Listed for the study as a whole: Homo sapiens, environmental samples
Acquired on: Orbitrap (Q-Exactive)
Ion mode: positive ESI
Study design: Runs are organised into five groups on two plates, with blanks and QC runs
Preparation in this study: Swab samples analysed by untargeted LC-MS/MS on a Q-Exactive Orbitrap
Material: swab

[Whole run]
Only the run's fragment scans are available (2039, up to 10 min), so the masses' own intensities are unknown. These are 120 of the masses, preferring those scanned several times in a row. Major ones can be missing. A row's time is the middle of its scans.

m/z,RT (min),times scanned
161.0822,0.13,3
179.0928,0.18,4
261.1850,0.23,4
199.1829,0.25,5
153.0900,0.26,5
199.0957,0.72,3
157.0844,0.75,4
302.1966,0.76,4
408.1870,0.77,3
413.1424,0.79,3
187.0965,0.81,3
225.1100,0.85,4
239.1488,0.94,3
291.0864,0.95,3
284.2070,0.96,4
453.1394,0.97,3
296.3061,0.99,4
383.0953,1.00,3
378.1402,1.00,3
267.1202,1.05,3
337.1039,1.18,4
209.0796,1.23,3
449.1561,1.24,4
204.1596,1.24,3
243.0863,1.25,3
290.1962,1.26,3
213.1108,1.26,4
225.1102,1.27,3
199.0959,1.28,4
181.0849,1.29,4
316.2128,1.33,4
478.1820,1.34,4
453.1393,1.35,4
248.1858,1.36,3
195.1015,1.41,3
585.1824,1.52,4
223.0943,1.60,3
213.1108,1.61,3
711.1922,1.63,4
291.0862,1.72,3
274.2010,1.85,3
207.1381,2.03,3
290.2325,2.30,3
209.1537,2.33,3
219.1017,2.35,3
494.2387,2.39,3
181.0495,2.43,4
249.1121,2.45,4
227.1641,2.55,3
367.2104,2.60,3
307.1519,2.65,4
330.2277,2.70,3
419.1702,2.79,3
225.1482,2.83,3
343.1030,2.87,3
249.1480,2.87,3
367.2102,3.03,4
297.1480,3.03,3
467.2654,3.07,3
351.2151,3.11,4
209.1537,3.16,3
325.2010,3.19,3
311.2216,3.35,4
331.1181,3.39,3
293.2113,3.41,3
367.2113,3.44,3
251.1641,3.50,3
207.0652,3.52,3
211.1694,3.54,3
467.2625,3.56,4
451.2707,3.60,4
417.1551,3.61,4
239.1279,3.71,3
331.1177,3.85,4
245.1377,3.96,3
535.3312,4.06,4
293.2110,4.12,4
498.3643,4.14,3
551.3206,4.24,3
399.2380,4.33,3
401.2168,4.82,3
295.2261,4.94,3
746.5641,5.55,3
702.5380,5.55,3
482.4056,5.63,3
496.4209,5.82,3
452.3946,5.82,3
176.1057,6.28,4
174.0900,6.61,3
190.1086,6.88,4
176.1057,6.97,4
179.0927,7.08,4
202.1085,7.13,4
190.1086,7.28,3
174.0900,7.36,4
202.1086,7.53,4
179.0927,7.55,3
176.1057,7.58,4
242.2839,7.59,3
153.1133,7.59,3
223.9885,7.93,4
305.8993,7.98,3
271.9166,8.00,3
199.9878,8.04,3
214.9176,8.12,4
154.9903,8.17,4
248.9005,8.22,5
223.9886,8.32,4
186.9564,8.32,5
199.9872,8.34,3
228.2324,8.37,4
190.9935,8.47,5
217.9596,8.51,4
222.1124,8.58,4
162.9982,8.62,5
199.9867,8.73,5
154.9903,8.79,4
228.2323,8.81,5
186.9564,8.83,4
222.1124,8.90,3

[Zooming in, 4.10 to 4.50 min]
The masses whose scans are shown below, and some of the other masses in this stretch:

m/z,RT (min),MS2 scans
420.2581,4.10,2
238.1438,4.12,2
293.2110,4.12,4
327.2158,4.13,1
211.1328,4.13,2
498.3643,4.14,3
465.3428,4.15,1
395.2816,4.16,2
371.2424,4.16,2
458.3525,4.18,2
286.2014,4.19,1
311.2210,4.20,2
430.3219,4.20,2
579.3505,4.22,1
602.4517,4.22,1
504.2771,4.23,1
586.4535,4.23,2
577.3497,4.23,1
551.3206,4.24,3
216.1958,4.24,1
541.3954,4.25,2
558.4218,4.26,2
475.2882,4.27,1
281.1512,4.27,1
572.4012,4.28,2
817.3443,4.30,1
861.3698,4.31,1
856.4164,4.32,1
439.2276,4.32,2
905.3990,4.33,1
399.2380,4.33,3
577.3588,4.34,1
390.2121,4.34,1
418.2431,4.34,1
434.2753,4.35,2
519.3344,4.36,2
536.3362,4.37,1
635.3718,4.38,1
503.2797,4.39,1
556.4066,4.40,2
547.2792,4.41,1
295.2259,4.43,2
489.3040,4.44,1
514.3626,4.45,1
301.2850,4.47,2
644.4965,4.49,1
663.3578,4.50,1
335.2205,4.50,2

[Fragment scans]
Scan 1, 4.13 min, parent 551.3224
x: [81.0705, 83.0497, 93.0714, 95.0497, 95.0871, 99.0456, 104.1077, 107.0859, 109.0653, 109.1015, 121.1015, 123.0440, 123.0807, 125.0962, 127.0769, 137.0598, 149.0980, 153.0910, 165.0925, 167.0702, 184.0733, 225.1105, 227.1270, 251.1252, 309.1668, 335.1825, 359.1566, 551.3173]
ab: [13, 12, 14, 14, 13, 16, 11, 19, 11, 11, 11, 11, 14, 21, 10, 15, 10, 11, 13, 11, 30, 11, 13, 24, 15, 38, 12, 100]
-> Fragments with one fitting formula: 107.0859 C8H11+, 104.1077 C5H14NO+, 95.0497 C6H7O+, 83.0497 C5H7O+, 81.0705 C6H9+.

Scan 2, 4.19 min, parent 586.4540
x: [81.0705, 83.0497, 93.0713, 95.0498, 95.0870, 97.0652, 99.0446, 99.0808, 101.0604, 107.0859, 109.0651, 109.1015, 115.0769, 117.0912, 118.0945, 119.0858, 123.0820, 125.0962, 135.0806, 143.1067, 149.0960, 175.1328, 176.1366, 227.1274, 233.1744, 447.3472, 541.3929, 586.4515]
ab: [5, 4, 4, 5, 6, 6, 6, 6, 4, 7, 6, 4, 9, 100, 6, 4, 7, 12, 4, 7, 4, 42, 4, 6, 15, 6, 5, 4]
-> Ion C29H64NO10+, likely [M+NH4]+ of C29H60O10; structure open. Class: Organooxygen compounds. This scan alone may not settle the call.
Structure candidates for C29H60O10 [M+NH4]+, most likely first:
CCOCC(C)OCC(C)OCC(C)OCC(C)OCC(C)OCC(C)OCC(C)OCC(C)OCC(C)O: 0.28
CCOC(C)COC(C)COC(C)COC(C)COC(C)COC(C)COC(C)COC(C)COC(C)CO: 0.22
none of these: 0.50

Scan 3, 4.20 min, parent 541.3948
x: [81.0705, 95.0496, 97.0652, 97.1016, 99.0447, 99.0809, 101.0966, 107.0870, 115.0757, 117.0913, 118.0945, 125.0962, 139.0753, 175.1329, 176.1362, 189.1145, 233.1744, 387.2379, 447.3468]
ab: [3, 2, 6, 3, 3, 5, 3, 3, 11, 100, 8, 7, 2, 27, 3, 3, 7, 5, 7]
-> Tentatively PPG (9), CC(O)COC(C)COC(C)COC(C)COC(C)COC(C)COC(C)COC(C)COC(C)CO (C27H56O10, [M+H]+). Class: Organooxygen compounds.
Structure candidates for C27H56O10 [M+H]+, most likely first:
PPG (9), CC(O)COC(C)COC(C)COC(C)COC(C)COC(C)COC(C)COC(C)COC(C)CO: 0.65
none of these: 0.35

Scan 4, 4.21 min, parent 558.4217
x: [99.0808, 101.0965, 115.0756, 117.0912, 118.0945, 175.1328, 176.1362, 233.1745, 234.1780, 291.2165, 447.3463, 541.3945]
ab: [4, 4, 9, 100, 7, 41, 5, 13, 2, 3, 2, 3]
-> Appears at about the same time as scan 3, and the two masses fit one molecule, C27H56O10, as [M+H]+ there and [M+NH4]+ here. Tentatively PPG (9), CC(O)COC(C)COC(C)COC(C)COC(C)COC(C)COC(C)COC(C)COC(C)CO (C27H56O10, [M+NH4]+). Class: Organooxygen compounds.
Structure candidates for C27H56O10 [M+NH4]+, most likely first:
PPG (9), CC(O)COC(C)COC(C)COC(C)COC(C)COC(C)COC(C)COC(C)COC(C)CO: 0.67
none of these: 0.33

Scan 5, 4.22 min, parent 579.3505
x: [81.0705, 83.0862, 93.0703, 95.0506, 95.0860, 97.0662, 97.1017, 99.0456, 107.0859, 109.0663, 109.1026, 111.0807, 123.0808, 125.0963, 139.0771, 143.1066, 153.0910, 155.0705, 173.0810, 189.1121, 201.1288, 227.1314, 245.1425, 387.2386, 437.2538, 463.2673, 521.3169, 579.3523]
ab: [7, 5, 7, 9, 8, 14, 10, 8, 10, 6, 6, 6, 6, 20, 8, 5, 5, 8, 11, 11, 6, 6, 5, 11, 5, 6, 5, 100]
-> Appears at about the same time as scan 3, and the two masses fit one molecule, C27H56O10, as [M+H]+ there and [M+K]+ here. Without that clue: Best ion formula, uncertain: C32H51O9+. This scan alone may not settle the call.

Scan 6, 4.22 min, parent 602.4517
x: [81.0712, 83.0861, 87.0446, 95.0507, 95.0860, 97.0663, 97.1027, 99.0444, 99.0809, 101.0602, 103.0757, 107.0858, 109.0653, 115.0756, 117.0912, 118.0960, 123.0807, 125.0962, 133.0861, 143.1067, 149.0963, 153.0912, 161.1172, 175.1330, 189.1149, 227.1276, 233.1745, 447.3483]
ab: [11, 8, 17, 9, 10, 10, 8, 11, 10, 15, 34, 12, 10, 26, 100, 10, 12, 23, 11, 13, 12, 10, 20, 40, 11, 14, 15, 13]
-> Tentative formulas, best first: C35H60N3O5+ 0.10. Fragments with one fitting formula: 161.1172 C8H17O3+, 117.0912 C6H13O2+, 115.0756 C6H11O2+, 103.0757 C5H11O2+, 87.0446 C4H7O2+.

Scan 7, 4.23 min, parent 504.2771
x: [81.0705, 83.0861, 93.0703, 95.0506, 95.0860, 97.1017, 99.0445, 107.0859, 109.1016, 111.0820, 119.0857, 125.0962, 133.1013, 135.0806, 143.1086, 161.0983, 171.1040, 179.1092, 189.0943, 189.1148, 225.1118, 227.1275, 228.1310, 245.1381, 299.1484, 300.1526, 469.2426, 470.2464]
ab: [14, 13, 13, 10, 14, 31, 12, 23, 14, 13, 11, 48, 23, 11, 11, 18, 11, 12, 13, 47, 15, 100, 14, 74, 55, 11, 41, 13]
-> Fragments with one fitting formula: 133.1013 C10H13+, 109.1016 C8H13+, 107.0859 C8H11+, 97.1017 C7H13+, 81.0705 C6H9+.

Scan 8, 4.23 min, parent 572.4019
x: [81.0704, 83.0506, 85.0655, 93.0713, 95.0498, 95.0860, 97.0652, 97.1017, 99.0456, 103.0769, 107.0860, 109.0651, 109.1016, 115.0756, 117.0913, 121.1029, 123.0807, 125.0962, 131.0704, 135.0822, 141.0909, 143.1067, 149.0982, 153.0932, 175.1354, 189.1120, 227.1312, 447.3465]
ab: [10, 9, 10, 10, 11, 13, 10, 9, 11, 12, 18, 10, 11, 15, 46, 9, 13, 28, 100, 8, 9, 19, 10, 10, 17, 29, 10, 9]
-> Ion C27H58NO11+, likely [M+NH4]+ of C27H54O11; structure open. This scan alone may not settle the call.
Structure candidates for C27H54O11 [M+NH4]+, most likely first:
CC(O)COC(C)COC(C)COC(C)COC(C)COC(C)COC(C)COC(C)COC(C)C(=O)O (in silico): 0.15
CC(O)COC(C)COC(C)COC(C)C(=O)OC(C)COC(C)COC(C)COC(C)COC(C)CO: 0.05
CC(O)COC(C)COC(C)COC(C)COC(C)COC(C)COC(C)COC(C)COCCC(=O)O: 0.03
none of these: 0.77

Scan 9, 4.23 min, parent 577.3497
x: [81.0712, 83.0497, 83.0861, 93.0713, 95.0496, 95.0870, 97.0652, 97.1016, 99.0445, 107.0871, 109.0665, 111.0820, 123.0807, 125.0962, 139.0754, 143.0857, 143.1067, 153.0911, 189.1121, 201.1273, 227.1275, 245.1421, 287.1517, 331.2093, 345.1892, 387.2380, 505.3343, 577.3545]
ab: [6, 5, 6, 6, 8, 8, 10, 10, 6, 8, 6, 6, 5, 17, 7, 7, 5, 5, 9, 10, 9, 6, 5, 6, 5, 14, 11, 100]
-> Fragments with one fitting formula: 143.0857 C11H11+, 97.1016 C7H13+, 97.0652 C6H9O+, 95.0496 C6H7O+, 83.0861 C6H11+.

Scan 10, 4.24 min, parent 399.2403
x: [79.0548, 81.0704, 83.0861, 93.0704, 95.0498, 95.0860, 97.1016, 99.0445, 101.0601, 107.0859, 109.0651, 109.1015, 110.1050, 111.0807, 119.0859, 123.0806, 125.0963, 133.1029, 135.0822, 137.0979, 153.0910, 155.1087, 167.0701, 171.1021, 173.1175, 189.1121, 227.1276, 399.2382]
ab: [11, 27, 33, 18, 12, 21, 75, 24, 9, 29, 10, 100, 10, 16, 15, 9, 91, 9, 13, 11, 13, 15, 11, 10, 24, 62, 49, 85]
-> Ion C21H35O7+, likely [M+H]+ of C21H34O7; structure open.

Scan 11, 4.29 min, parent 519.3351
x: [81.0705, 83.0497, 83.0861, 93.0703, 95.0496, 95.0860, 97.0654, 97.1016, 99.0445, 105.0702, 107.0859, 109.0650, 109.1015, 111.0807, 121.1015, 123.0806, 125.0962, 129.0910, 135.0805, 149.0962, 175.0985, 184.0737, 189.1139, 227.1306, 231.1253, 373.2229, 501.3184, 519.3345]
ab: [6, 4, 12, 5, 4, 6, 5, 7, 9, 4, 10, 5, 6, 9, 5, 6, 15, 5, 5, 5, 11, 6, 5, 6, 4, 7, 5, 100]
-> Fragments with one fitting formula: 111.0807 C7H11O+, 107.0859 C8H11+, 99.0445 C5H7O2+, 97.1016 C7H13+, 83.0861 C6H11+.

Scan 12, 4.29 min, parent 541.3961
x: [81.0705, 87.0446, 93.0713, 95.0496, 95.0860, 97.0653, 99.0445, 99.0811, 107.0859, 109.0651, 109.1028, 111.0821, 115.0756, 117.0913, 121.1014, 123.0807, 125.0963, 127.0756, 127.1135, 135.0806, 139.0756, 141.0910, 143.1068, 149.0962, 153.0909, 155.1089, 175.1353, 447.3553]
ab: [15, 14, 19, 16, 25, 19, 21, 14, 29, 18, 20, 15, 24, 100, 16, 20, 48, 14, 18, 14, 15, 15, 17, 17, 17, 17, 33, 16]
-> Tentatively PPG (9), CC(O)COC(C)COC(C)COC(C)COC(C)COC(C)COC(C)COC(C)COC(C)CO or a related isomer (C27H56O10, [M+H]+).
Structure candidates for C27H56O10 [M+H]+, most likely first:
PPG (9), CC(O)COC(C)COC(C)COC(C)COC(C)COC(C)COC(C)COC(C)COC(C)CO: 0.30
none of these: 0.70

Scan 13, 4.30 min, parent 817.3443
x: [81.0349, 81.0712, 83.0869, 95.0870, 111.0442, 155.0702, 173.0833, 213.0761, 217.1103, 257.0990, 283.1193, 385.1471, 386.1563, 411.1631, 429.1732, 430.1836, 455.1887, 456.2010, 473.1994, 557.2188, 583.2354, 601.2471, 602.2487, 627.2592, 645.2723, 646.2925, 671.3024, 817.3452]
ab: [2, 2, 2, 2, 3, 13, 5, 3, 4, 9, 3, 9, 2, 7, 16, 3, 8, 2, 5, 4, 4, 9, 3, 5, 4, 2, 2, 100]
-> Fragments with one fitting formula: 155.0702 C8H11O3+, 111.0442 C6H7O2+.

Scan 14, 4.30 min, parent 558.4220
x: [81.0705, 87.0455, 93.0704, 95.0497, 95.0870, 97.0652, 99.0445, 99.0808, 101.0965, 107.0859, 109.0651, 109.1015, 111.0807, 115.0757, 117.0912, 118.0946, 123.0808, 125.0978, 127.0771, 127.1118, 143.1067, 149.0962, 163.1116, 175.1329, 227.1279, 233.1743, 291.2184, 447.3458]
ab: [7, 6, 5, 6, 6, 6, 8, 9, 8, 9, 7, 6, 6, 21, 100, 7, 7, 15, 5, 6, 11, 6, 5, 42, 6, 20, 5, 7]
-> Appears at about the same time as scan 3, and the two masses fit one molecule, C27H56O10, as [M+H]+ there and [M+NH4]+ here. [M+NH4]+ of C27H56O10, probably PPG (9), CC(O)COC(C)COC(C)COC(C)COC(C)COC(C)COC(C)COC(C)COC(C)CO.
Structure candidates for C27H56O10 [M+NH4]+, most likely first:
PPG (9), CC(O)COC(C)COC(C)COC(C)COC(C)COC(C)COC(C)COC(C)COC(C)CO: 0.82
none of these: 0.18

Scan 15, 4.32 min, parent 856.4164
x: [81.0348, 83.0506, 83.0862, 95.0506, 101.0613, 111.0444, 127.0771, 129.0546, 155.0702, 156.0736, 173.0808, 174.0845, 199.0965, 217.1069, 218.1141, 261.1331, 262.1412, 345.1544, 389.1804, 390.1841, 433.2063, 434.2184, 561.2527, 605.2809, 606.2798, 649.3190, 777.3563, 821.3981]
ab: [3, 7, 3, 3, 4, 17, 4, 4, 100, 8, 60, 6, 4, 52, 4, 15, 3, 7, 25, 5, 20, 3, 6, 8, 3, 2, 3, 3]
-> Fragments with one fitting formula: 155.0702 C8H11O3+, 111.0444 C6H7O2+.

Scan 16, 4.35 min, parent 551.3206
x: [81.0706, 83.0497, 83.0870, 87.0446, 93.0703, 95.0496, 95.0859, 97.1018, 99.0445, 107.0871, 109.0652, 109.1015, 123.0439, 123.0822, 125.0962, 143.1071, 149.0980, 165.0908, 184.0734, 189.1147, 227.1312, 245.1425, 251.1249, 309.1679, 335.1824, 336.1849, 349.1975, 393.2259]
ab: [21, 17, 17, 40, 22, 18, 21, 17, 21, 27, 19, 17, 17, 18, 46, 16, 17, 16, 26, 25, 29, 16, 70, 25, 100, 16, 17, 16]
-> Fragments with one fitting formula: 99.0445 C5H7O2+, 95.0859 C7H11+, 93.0703 C7H9+, 87.0446 C4H7O2+, 81.0706 C6H9+.

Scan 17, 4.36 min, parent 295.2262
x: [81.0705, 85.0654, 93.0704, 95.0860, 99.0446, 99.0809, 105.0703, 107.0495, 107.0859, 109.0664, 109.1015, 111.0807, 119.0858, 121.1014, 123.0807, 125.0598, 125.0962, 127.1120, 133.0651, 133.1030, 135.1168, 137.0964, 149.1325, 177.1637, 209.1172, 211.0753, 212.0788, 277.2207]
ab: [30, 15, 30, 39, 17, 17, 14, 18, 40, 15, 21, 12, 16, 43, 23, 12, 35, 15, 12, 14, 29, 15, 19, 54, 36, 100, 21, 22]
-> Ion C18H31O3+, likely [M+H]+ of C18H30O3; structure open.

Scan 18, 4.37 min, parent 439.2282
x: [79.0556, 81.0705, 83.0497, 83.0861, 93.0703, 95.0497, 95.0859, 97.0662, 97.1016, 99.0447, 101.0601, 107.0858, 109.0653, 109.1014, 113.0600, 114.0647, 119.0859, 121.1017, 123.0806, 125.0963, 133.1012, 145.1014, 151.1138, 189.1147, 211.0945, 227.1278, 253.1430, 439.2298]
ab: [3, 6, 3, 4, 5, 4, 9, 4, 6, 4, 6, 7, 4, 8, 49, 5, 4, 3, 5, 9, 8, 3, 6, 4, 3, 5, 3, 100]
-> Tentative formulas, best first: C18H35N2O10+ 0.21. Fragments with one fitting formula: 133.1012 C10H13+, 113.0600 C6H9O2+, 109.1014 C8H13+, 107.0858 C8H11+, 95.0859 C7H11+.

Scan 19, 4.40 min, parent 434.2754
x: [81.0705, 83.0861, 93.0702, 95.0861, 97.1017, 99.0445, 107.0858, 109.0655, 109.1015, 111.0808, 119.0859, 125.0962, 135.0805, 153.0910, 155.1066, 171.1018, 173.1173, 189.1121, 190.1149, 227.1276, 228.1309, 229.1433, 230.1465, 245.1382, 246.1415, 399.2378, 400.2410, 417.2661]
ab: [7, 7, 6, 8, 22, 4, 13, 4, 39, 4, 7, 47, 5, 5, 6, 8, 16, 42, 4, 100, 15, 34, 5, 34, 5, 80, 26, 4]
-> Ion C21H40NO8+, likely [M+NH4]+ of C21H36O8; structure open.

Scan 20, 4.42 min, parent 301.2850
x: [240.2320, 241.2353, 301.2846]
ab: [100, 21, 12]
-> [M+H]+ of C17H36N2O2; probably lauramidopropyl dimethylamine oxide, CCCCCCCCCCCC(=O)NCCC[N+](C)(C)[O-] or a near isomer. Class: Fatty Acyls.

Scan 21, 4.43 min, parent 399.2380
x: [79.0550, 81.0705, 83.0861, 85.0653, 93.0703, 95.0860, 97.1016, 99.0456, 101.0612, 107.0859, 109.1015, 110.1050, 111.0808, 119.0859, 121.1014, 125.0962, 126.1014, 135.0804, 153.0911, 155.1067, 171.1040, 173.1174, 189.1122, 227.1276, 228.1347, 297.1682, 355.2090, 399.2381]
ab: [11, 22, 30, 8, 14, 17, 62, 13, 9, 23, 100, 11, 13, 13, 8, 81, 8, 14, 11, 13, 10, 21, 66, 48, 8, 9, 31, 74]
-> Comes out with scan 19, and the two masses fit one molecule, C21H36O8, as [M+NH4]+ there and [M+H-H2O]+ here. That would make the ion C21H35O7+.

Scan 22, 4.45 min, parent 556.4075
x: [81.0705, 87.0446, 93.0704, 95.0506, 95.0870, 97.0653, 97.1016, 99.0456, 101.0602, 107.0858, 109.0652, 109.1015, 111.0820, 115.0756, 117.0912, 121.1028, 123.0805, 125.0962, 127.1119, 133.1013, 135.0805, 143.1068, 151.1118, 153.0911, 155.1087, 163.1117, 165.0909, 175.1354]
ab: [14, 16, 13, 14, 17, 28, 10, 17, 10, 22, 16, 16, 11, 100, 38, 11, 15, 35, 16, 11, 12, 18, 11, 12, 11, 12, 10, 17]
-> Ion C27H58NO10+, likely [M+NH4]+ of C27H54O10; structure open. This scan alone may not settle the call.

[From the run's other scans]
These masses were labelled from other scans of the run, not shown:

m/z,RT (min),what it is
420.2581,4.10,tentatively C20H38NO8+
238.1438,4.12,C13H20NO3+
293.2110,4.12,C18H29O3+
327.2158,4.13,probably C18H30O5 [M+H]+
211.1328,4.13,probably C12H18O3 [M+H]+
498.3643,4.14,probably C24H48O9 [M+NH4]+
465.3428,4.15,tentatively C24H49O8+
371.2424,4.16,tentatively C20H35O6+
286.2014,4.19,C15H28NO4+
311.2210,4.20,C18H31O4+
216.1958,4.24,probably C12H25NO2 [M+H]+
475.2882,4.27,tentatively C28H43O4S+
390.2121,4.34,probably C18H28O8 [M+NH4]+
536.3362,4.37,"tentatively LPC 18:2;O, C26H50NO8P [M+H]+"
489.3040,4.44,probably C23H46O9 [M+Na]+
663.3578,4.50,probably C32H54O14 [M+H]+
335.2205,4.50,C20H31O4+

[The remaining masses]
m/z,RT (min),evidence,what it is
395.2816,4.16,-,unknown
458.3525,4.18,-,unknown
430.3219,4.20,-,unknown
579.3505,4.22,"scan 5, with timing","tentatively C32H51O9+, though it may just be [M+K]+ of the molecule that gives 558.4218 (likely PPG (9)), usually a lab contaminant"
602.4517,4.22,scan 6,unknown
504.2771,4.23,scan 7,unknown
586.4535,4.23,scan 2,probably C29H60O10 [M+NH4]+
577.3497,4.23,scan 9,unknown
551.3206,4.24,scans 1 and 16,unknown
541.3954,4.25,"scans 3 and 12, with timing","probably [M+H]+ of the molecule that gives 558.4218 (likely PPG (9)), usually a lab contaminant"
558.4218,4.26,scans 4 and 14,"likely PPG (9), C27H56O10 [M+NH4]+, usually a lab contaminant"
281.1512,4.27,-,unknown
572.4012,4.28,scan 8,probably C27H54O11 [M+NH4]+
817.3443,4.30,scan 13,unknown
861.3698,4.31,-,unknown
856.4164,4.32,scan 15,unknown
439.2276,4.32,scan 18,unknown
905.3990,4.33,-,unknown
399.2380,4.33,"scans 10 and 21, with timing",probably [M+H-H2O]+ of the molecule that gives 434.2753 (C21H36O8)
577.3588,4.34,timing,probably [M+Na]+ of the molecule that gives 572.4012 (C27H54O11)
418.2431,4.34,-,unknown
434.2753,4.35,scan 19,probably C21H36O8 [M+NH4]+
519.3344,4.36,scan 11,unknown
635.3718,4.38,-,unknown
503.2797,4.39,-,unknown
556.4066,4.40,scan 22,probably C27H54O10 [M+NH4]+
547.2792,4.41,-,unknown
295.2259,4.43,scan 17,probably C18H30O3 [M+H]+
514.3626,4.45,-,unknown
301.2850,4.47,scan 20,"likely lauramidopropyl dimethylamine oxide or an isomer, C17H36N2O2 [M+H]+, usually a lab contaminant"
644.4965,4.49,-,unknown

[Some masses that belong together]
- At 4.26 min, 2 masses probably come from one molecule, likely PPG (9) (C27H56O10), usually a lab contaminant: 558.4218 [M+NH4]+ and 541.3954 [M+H]+.
- At 4.28 min, 2 masses probably come from one molecule, C27H54O11: 572.4012 [M+NH4]+ and 577.3588 [M+Na]+.
- At 4.35 min, 2 masses probably come from one molecule, C21H36O8: 434.2753 [M+NH4]+ and 399.2380 [M+H-H2O]+.